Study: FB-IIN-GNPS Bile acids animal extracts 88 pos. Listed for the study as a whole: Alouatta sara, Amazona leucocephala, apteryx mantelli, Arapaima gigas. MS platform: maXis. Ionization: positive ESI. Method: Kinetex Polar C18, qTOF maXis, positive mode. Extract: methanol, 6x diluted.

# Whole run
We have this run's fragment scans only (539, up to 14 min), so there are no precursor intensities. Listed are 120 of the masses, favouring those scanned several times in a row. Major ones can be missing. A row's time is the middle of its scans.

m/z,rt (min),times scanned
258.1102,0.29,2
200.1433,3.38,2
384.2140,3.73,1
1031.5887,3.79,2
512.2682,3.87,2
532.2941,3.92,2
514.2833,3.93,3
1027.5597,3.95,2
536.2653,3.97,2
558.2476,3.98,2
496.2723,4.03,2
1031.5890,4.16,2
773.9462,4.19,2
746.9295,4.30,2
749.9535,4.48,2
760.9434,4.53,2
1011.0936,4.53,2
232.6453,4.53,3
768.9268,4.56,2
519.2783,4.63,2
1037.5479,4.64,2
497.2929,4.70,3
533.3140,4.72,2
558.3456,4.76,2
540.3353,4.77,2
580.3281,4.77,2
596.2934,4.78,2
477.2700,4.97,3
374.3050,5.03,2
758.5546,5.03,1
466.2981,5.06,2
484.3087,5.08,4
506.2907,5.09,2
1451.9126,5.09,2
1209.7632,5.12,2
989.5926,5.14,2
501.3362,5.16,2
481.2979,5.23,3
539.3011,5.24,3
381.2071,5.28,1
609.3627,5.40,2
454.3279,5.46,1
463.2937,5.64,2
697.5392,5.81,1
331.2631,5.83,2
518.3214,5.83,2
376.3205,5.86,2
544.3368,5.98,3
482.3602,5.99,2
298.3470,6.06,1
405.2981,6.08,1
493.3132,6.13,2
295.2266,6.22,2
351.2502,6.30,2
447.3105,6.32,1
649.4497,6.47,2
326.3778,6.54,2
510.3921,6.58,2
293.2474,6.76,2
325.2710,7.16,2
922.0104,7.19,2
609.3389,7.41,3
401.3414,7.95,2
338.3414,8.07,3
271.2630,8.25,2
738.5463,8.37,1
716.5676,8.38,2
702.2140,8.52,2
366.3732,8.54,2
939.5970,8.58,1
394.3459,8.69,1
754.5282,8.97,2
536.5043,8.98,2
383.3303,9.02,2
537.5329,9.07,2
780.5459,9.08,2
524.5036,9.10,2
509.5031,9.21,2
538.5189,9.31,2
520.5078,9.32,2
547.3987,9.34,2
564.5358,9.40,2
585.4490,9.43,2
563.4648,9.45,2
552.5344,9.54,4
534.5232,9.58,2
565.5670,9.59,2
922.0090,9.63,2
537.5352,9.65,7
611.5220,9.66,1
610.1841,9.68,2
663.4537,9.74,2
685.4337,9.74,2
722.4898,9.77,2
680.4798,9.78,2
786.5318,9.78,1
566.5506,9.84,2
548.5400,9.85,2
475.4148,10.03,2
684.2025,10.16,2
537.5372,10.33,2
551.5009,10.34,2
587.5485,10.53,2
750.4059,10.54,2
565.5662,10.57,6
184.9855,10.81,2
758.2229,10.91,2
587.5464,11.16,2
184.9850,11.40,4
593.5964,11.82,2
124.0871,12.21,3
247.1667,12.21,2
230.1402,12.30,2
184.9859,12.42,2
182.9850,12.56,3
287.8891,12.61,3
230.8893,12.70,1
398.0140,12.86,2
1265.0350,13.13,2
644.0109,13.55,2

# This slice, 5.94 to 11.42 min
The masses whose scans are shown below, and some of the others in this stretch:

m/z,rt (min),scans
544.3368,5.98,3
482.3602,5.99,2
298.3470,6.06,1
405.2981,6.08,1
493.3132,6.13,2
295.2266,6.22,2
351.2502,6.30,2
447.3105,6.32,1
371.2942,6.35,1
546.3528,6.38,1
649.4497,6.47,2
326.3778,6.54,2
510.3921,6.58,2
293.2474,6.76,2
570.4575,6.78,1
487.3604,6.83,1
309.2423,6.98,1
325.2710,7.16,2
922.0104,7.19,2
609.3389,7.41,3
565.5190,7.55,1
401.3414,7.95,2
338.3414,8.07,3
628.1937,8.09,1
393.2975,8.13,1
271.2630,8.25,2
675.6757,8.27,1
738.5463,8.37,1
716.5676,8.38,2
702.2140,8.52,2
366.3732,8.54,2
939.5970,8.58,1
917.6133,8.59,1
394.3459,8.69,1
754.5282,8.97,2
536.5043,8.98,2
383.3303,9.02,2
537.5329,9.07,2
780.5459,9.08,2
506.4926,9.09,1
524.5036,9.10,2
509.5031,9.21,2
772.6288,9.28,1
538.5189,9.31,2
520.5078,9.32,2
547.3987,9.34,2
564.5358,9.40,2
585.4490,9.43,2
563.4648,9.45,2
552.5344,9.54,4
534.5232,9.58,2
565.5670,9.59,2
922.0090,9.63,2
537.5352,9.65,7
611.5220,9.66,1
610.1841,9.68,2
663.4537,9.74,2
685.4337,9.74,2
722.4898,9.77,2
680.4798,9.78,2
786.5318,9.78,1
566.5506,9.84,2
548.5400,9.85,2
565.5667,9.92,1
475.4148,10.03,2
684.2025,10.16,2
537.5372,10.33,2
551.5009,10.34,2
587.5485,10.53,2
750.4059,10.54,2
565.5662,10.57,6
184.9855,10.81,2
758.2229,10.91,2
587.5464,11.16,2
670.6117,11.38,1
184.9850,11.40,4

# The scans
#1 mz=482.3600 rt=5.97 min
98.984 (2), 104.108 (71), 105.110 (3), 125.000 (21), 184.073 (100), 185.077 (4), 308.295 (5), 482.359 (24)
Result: Probably LPC O-16:0, C24H52NO6P, as [M+H]+.
Peaks: m/z 104.108 C5H14NO+; m/z 125.000 C2H6O4P+; m/z 184.073 C5H15NO4P+; m/z 482.359 C24H53NO6P+ precursor

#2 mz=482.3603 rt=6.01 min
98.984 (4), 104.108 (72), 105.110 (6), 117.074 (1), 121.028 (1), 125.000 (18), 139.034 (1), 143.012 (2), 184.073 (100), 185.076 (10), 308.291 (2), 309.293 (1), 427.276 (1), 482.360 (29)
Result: Probably LPC O-16:0, C24H52NO6P, as [M+H]+.
Peaks: m/z 98.984 H4O4P+; m/z 104.108 C5H14NO+; m/z 125.000 C2H6O4P+; m/z 184.073 C5H15NO4P+; m/z 482.360 C24H53NO6P+ precursor

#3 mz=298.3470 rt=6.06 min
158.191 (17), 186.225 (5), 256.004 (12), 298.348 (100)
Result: Composition C20H44N+; not identified further.

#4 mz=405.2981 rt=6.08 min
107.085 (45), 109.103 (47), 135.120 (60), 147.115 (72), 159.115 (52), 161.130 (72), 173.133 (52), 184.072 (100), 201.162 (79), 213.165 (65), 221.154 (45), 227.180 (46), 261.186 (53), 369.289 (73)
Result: Small ions: 173.133 C13H17+, 107.085 C8H11+.

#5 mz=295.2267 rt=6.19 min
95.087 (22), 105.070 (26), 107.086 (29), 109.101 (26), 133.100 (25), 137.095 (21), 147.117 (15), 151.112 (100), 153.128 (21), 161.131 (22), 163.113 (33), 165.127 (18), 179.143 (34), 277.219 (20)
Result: C18H31O3+; most likely C18H30O3 as [M+H]+. No structure assigned.
Peaks: m/z 105.070 C8H9+; m/z 107.086 C8H11+; m/z 109.101 C8H13+; m/z 147.117 C11H15+; m/z 151.112 C10H15O+; m/z 153.128 C10H17O+; m/z 165.127 C11H17O+; m/z 179.143 C12H19O+

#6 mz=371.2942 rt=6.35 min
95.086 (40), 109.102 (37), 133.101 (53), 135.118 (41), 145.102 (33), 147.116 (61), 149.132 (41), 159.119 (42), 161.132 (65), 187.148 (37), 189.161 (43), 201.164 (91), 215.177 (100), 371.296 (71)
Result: Composition C25H39O2+; not identified further.
Peaks: m/z 95.086 C7H11+; m/z 133.101 C10H13+; m/z 145.102 C11H13+; m/z 147.116 C11H15+; m/z 149.132 C11H17+; m/z 161.132 C12H17+; m/z 187.148 C14H19+; m/z 201.164 C15H21+; m/z 371.296 C25H39O2+ precursor

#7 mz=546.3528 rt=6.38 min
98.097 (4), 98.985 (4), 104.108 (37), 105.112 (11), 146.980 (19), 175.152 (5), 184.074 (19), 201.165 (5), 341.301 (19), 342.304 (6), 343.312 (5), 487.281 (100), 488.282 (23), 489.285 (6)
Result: A weak lead: LPC 18:0, C26H54NO7P, [M+Na]+.
Peaks: m/z 104.108 C5H14NO+; m/z 201.165 C15H21+; m/z 487.281 C23H45NaO7P+

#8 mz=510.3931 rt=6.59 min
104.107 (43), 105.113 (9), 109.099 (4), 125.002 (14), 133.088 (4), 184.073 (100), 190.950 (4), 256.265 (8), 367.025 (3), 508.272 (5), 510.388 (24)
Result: Probably LPC O-18:0, C26H56NO6P, as [M+H]+.
Peaks: m/z 104.107 C5H14NO+; m/z 184.073 C5H15NO4P+; m/z 510.388 C26H57NO6P+ precursor

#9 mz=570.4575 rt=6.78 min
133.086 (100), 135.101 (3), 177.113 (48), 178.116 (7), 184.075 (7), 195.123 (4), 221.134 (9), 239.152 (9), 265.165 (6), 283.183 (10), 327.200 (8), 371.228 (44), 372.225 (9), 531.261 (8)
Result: C29H64NO9+; most likely C29H60O9 as [M+NH4]+. No structure assigned.
Peaks: m/z 133.086 C6H13O3+; m/z 177.113 C8H17O4+; m/z 265.165 C12H25O6+; m/z 327.200 C14H31O8+; m/z 371.228 C16H35O9+
Ranked candidates for C29H60O9 [M+NH4]+: 27% CCCCCCCCCCCC(C)OCCOCCOCCOCCOCCOCCOCCOCCO; 18% CCCCCCCCCCCCCOCCOCCOCCOCCOCCOCCOCCOCCO; 55% something else

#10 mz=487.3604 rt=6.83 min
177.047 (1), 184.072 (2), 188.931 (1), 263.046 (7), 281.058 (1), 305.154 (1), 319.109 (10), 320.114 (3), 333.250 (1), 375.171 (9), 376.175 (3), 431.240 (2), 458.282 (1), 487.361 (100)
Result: Tentative composition C25H52NaO7+. Another ion of the same compound would help confirm this.

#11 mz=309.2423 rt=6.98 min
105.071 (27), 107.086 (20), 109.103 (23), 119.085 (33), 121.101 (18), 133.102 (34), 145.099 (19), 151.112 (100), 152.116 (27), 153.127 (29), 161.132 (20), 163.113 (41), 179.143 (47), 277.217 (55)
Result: Neutral losses: CH4O to 277.217. Small ions: 161.132 C12H17+, 151.112 C10H15O+, 121.101 C9H13+, 119.085 C9H11+, 107.086 C8H11+.

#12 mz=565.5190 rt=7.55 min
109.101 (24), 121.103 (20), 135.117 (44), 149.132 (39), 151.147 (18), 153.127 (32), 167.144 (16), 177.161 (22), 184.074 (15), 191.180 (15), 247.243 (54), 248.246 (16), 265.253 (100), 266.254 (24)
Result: Small ions: 149.132 C11H17+, 135.117 C10H15+, 109.101 C8H13+.

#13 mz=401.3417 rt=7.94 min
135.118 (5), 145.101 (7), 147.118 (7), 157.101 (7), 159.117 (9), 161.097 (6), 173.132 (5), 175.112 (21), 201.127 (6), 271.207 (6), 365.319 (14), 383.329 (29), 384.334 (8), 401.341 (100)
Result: C27H45O2+; most likely C27H44O2 as [M+H]+. No structure assigned. Likely class: Steroids and steroid derivatives.
Peaks: m/z 145.101 C11H13+; m/z 157.101 C12H13+; m/z 159.117 C12H15+; m/z 161.097 C11H13O+; m/z 173.132 C13H17+; m/z 175.112 C12H15O+; m/z 201.127 C14H17O+; m/z 365.319 C27H41+; m/z 401.341 C27H45O2+ precursor
Ranked candidates for C27H44O2 [M+H]+: 38% 7-Oxocholesterol, CC(C)CCCC(C)C1CCC2C3C(=O)C=C4CC(O)CCC4(C)C3CCC12C; 10% CC(C)CCCC(C)C1CCC2C3C(=O)C=C4CCCC(O)C4(C)C3CCC12C; 6% CC(C)CCCC(C)C1CCC2C3CC=C4CC(O)CC(=O)C4(C)C3CCC12C; 5% alfacalcidol, C=C1C(=CC=C2CCCC3(C)C2CCC3C(C)CCCC(C)C)CC(O)CC1O; 4% CC(C)CCCC(C)C1CCC2C3=C(C(=O)CC21C)C1(C)CCC(O)CC1CC3; 37% something else

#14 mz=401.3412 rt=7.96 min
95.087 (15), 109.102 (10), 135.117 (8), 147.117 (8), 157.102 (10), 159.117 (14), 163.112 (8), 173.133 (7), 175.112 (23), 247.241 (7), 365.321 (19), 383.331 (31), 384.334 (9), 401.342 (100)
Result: C27H45O2+; most likely C27H44O2 as [M+H]+. No structure assigned. Likely class: Steroids and steroid derivatives.
Peaks: m/z 109.102 C8H13+; m/z 135.117 C10H15+; m/z 147.117 C11H15+; m/z 159.117 C12H15+; m/z 163.112 C11H15O+; m/z 173.133 C13H17+; m/z 175.112 C12H15O+; m/z 247.241 C18H31+; m/z 365.321 C27H41+; m/z 383.331 C27H43O+; m/z 401.342 C27H45O2+ precursor
Ranked candidates for C27H44O2 [M+H]+: 15% CC(C)CCCC(C)C1CCC2C3CC(O)C4=CC(=O)CCC4(C)C3CCC12C; 8% CC(C)CCCC(C)C1CCC2C3CCC45OC4C(=O)CCC5(C)C3CCC12C; 7% CC(C)CCCC(C)C1CCC2C3C(O)CC4=CCC(=O)CC4(C)C3CCC12C; 70% something else

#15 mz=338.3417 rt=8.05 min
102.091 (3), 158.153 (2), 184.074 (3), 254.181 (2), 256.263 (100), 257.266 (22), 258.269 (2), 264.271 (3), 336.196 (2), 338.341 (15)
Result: Tentatively N-cyclohexylhexadecanamide, CCCCCCCCCCCCCCCC(=O)NC1CCCCC1 or a related isomer (C22H43NO, [M+H]+). A better scan would help confirm this.
Peaks: m/z 256.263 C16H34NO+; m/z 338.341 C22H44NO+ precursor

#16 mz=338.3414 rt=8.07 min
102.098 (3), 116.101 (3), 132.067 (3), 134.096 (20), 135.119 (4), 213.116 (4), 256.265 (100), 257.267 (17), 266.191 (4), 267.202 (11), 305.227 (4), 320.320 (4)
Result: Tentatively N-cyclohexylhexadecanamide, CCCCCCCCCCCCCCCC(=O)NC1CCCCC1 or a related isomer (C22H43NO, [M+H]+). A better scan would help confirm this.
Peaks: m/z 256.265 C16H34NO+

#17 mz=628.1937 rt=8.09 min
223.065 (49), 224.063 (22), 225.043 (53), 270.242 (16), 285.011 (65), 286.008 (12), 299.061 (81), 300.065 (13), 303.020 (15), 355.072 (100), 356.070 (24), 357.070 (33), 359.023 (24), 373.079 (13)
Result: Likely siloxane background ion.

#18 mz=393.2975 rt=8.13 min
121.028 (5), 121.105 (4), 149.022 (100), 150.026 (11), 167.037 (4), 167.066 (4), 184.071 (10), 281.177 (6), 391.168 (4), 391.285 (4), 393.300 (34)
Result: Tentative composition C22H42NaO4+. The call may need more than this one scan.

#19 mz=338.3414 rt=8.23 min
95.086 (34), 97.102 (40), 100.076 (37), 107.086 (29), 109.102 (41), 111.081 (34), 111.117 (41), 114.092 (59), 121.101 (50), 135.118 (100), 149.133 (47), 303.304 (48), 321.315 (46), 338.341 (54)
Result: C22H44NO+; most likely C22H43NO as [M+H]+. No structure assigned.
Peaks: m/z 95.086 C7H11+; m/z 97.102 C7H13+; m/z 100.076 C5H10NO+; m/z 107.086 C8H11+; m/z 111.081 C7H11O+; m/z 111.117 C8H15+; m/z 114.092 C6H12NO+; m/z 121.101 C9H13+; m/z 135.118 C10H15+; m/z 149.133 C11H17+; m/z 303.304 C22H39+; m/z 321.315 C22H41O+; m/z 338.341 C22H44NO+ precursor

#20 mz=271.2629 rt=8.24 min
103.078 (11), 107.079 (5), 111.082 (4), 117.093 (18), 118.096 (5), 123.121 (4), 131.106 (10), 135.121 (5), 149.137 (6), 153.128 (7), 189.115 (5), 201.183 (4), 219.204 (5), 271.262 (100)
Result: C17H35O2+; most likely C17H34O2 as [M+H]+. No structure assigned.

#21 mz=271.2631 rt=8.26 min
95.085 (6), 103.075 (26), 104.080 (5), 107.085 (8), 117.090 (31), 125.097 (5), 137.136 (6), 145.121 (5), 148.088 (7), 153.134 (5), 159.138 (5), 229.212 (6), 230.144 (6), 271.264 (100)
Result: [M+H]+ of C17H34O2; probably Methyl hexadecanoate, CCCCCCCCCCCCCCCC(=O)OC or a near isomer.
Peaks: m/z 95.085 C7H11+; m/z 103.075 C5H11O2+; m/z 107.085 C8H11+; m/z 117.090 C6H13O2+; m/z 125.097 C8H13O+; m/z 159.138 C9H19O2+; m/z 271.264 C17H35O2+ precursor
Ranked candidates for C17H34O2 [M+H]+: 28% Methyl hexadecanoate, CCCCCCCCCCCCCCCC(=O)OC; 8% Ethyl pentadecanoate, CCCCCCCCCCCCCCC(=O)OCC; 8% undecyl hexanoate, CCCCCCCCCCCOC(=O)CCCCC; 56% something else

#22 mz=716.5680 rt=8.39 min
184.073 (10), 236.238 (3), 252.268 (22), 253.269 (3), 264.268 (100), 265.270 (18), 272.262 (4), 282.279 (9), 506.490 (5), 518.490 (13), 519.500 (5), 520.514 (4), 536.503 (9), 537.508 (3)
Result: Probably HexCer 34:1;O3, C40H77NO9, as [M+H]+.
Peaks: m/z 252.268 C17H34N+; m/z 264.268 C18H34N+; m/z 282.279 C18H36NO+; m/z 536.503 C34H66NO3+

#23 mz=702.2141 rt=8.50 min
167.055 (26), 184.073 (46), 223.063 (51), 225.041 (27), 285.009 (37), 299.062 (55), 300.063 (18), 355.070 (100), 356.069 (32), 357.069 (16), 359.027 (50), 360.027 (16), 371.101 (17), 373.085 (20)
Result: Likely siloxane background ion.

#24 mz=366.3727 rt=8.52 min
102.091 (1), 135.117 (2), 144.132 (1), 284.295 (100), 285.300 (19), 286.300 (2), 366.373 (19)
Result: [M+H]+ of C24H47NO; probably N-cyclohexyloctadecanamide, CCCCCCCCCCCCCCCCCC(=O)NC1CCCCC1 or a near isomer.
Peaks: m/z 284.295 C18H38NO+; m/z 366.373 C24H48NO+ precursor

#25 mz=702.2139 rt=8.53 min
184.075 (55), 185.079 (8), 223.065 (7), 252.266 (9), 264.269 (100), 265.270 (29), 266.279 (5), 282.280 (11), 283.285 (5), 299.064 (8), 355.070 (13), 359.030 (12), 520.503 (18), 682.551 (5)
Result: Likely siloxane background ion. A better scan would help confirm this.

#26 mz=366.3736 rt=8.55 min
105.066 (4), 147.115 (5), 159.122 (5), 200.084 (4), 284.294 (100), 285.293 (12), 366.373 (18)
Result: [M+H]+ of C24H47NO; probably N-cyclohexyloctadecanamide, CCCCCCCCCCCCCCCCCC(=O)NC1CCCCC1 or a near isomer. A better scan would help confirm this.
Peaks: m/z 284.294 C18H38NO+; m/z 366.373 C24H48NO+ precursor

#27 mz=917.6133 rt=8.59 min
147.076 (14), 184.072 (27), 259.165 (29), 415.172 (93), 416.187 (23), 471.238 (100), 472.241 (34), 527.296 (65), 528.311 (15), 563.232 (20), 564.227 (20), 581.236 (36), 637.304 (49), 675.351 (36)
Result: Tentative composition C56H85O10+. A better scan would help confirm this.

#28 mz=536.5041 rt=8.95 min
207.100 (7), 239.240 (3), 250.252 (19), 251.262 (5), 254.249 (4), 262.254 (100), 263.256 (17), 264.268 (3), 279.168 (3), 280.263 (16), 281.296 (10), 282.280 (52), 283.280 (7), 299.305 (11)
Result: Composition C34H66NO3+; not identified further.

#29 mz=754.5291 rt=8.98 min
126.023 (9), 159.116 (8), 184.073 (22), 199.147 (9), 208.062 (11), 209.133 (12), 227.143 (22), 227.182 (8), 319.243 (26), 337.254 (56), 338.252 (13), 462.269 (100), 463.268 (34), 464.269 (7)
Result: C42H76NO8S+; most likely C42H75NO8S as [M+H]+. No structure assigned.
Peaks: m/z 126.023 C2H8NO3S+; m/z 209.133 C16H17+; m/z 227.143 C16H19O+; m/z 227.182 C14H27S+; m/z 337.254 C24H33O+; m/z 338.252 C20H36NOS+; m/z 463.268 C26H39O7+
Ranked candidates for C42H75NO8S [M+H]+: 16% CCCCCCCCCCCCCCCC(=O)OC1CCC2(C)C(C1)CC(O)C1C2CC(O)C2(C)C(C(C)CCC(=O)NCCS(=O)(=O)O)CCC12 (in silico); 3% CCCCCCCCCCCCCCCC(=O)OC1CC2CC(O)CCC2(C)C2CC(O)C3(C)C(C(C)CCC(=O)NCCS(=O)(=O)O)CCC3C12 (in silico); 81% something else

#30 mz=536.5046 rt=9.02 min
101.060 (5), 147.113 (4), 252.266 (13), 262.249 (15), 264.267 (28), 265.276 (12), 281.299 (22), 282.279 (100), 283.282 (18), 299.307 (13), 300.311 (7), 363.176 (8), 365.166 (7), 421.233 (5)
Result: A weak lead: Cer 34:1;O3, C34H67NO4, [M+H-H2O]+.
Peaks: m/z 101.060 C5H9O2+; m/z 282.279 C18H36NO+

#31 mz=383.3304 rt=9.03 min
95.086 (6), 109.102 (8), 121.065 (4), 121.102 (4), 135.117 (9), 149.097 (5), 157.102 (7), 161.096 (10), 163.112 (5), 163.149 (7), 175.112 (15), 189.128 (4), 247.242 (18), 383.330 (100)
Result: Tentatively CC(C)CCCC(C)C1CCC2C3=CC=C4CC(=O)CCC4(C)C3CCC21C (C27H42O, [M+H]+).
Peaks: m/z 95.086 C7H11+; m/z 109.102 C8H13+; m/z 121.065 C8H9O+; m/z 121.102 C9H13+; m/z 135.117 C10H15+; m/z 149.097 C10H13O+; m/z 157.102 C12H13+; m/z 161.096 C11H13O+; m/z 163.112 C11H15O+; m/z 163.149 C12H19+; m/z 175.112 C12H15O+; m/z 189.128 C13H17O+; m/z 247.242 C18H31+; m/z 383.330 C27H43O+ precursor
Ranked candidates for C27H42O [M+H]+: 64% CC(C)CCCC(C)C1CCC2C3=CC=C4CC(=O)CCC4(C)C3CCC21C; 10% 3,5-cholestadien-7-one, CC(C)CCCC(C)C1CCC2C3C(=O)C=C4C=CCCC4(C)C3CCC12C; 26% something else

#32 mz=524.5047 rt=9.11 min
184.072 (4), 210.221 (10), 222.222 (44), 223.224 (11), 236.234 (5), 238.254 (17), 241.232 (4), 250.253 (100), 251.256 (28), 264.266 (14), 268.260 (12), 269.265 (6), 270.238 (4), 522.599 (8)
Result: Candidate ion formulas, none certain: C33H66NO3+ 0.14.

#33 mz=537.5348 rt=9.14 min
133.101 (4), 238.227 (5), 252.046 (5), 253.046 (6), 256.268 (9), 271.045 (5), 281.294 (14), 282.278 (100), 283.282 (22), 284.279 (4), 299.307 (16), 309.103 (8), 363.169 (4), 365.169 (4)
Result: Tentatively N-[2-(hexadecanoylamino)ethyl]hexadecanamide, CCCCCCCCCCCCCCCC(=O)NCCNC(=O)CCCCCCCCCCCCCCC or a related isomer (C34H68N2O2, [M+H]+).
Peaks: m/z 133.101 C10H13+; m/z 281.294 C18H37N2+; m/z 282.278 C18H36NO+
Ranked candidates for C34H68N2O2 [M+H]+: 40% N-[2-(hexadecanoylamino)ethyl]hexadecanamide, CCCCCCCCCCCCCCCC(=O)NCCNC(=O)CCCCCCCCCCCCCCC; 60% something else

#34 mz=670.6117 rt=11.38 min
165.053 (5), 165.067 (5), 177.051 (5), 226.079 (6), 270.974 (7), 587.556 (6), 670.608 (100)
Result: Tentative composition C42H81NNaO3+. Another ion of the same compound would help confirm this.

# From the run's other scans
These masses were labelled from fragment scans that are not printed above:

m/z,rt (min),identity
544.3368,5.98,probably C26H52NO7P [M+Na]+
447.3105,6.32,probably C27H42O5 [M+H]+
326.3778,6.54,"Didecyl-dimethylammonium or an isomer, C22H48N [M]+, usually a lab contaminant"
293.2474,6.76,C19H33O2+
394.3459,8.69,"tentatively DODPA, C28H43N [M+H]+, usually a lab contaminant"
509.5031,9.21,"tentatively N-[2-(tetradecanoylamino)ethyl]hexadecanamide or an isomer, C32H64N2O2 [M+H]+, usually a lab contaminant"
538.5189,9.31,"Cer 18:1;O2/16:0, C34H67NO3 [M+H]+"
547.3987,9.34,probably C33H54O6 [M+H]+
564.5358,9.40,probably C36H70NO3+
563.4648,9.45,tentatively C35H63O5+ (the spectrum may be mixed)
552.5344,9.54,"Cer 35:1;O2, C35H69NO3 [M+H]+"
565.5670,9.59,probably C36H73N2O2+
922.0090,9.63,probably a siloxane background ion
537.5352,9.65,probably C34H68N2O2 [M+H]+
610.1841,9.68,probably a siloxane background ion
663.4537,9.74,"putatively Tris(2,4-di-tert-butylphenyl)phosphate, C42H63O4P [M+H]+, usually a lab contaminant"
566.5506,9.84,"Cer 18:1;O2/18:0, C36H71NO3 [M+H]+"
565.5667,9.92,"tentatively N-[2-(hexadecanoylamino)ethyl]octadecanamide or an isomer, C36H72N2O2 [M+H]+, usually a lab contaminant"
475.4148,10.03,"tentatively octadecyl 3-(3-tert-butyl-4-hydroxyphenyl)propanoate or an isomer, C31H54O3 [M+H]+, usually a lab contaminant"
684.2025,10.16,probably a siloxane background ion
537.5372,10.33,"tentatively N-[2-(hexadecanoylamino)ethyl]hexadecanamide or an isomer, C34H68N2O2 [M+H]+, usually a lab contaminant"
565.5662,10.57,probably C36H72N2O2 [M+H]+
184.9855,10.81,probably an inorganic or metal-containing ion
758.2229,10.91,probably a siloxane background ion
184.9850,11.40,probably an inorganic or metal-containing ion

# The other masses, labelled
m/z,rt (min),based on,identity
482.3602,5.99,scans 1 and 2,"likely LPC O-16:0, C24H52NO6P [M+H]+"
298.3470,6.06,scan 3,probably C20H44N+
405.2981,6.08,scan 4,unassigned
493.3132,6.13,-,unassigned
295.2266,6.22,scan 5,probably C18H30O3 [M+H]+
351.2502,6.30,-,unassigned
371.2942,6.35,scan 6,C25H39O2+
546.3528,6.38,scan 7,"tentatively LPC 18:0, C26H54NO7P [M+Na]+"
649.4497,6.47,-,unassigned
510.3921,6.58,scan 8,"likely LPC O-18:0, C26H56NO6P [M+H]+"
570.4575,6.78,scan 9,probably C29H60O9 [M+NH4]+
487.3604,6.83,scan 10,tentatively C25H52NaO7+
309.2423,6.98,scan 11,unassigned
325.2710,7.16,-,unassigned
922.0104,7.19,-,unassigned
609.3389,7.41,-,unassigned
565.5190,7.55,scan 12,unassigned
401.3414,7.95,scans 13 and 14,probably C27H44O2 [M+H]+
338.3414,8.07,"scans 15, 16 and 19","tentatively N-cyclohexylhexadecanamide or an isomer, C22H43NO [M+H]+, usually a lab contaminant"
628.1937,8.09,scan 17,probably a siloxane background ion
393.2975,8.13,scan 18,tentatively C22H42NaO4+
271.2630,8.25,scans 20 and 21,"likely Methyl hexadecanoate or an isomer, C17H34O2 [M+H]+"
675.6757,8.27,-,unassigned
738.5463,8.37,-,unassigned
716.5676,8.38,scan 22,"likely HexCer 34:1;O3, C40H77NO9 [M+H]+"
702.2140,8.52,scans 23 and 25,probably a siloxane background ion
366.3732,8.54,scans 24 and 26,"likely N-cyclohexyloctadecanamide or an isomer, C24H47NO [M+H]+, usually a lab contaminant"
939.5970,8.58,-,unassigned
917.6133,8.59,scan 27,tentatively C56H85O10+
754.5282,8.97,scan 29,probably C42H75NO8S [M+H]+
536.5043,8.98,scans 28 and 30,"tentatively Cer 34:1;O3, C34H67NO4 [M+H-H2O]+"
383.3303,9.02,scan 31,"tentatively CC(C)CCCC(C)C1CCC2C3=CC=C4CC(=O)CCC4(C)C3CCC21C, C27H42O [M+H]+"
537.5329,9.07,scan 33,"tentatively N-[2-(hexadecanoylamino)ethyl]hexadecanamide or an isomer, C34H68N2O2 [M+H]+, usually a lab contaminant"
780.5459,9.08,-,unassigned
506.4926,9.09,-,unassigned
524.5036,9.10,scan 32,unassigned
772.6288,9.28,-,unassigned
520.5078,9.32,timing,probably [M+H-H2O]+ of the molecule that gives 538.5189 (Cer 18:1;O2/16:0)
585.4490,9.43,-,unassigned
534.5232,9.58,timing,probably [M+H-H2O]+ of the molecule that gives 552.5344 (Cer 35:1;O2)
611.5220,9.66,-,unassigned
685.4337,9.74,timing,"probably [M+Na]+ of the molecule that gives 663.4537 (putatively Tris(2,4-di-tert-butylphenyl)phosphate), usually a lab contaminant"
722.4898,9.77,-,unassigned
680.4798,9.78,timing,"probably [M+NH4]+ of the molecule that gives 663.4537 (putatively Tris(2,4-di-tert-butylphenyl)phosphate), usually a lab contaminant"
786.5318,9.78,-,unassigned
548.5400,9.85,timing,probably [M+H-H2O]+ of the molecule that gives 566.5506 (Cer 18:1;O2/18:0)
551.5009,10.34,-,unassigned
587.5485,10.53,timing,probably [M+Na]+ of the molecule that gives 565.5662 (C36H72N2O2)
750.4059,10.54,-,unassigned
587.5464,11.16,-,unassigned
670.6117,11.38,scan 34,tentatively C42H81NNaO3+

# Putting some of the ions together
- At 9.31 min, 2 masses probably come from one molecule, Cer 18:1;O2/16:0 (C34H67NO3): 538.5189 [M+H]+ and 520.5078 [M+H-H2O]+.
- At 9.54 min, 2 masses probably come from one molecule, Cer 35:1;O2 (C35H69NO3): 552.5344 [M+H]+ and 534.5232 [M+H-H2O]+.
- At 9.74 min, 3 masses probably come from one molecule, putatively Tris(2,4-di-tert-butylphenyl)phosphate (C42H63O4P), usually a lab contaminant: 663.4537 [M+H]+, 685.4337 [M+Na]+ and 680.4798 [M+NH4]+.
- At 9.84 min, 2 masses probably come from one molecule, Cer 18:1;O2/18:0 (C36H71NO3): 566.5506 [M+H]+ and 548.5400 [M+H-H2O]+.
- At 10.57 min, 2 masses probably come from one molecule, C36H72N2O2: 565.5662 [M+H]+ and 587.5485 [M+Na]+.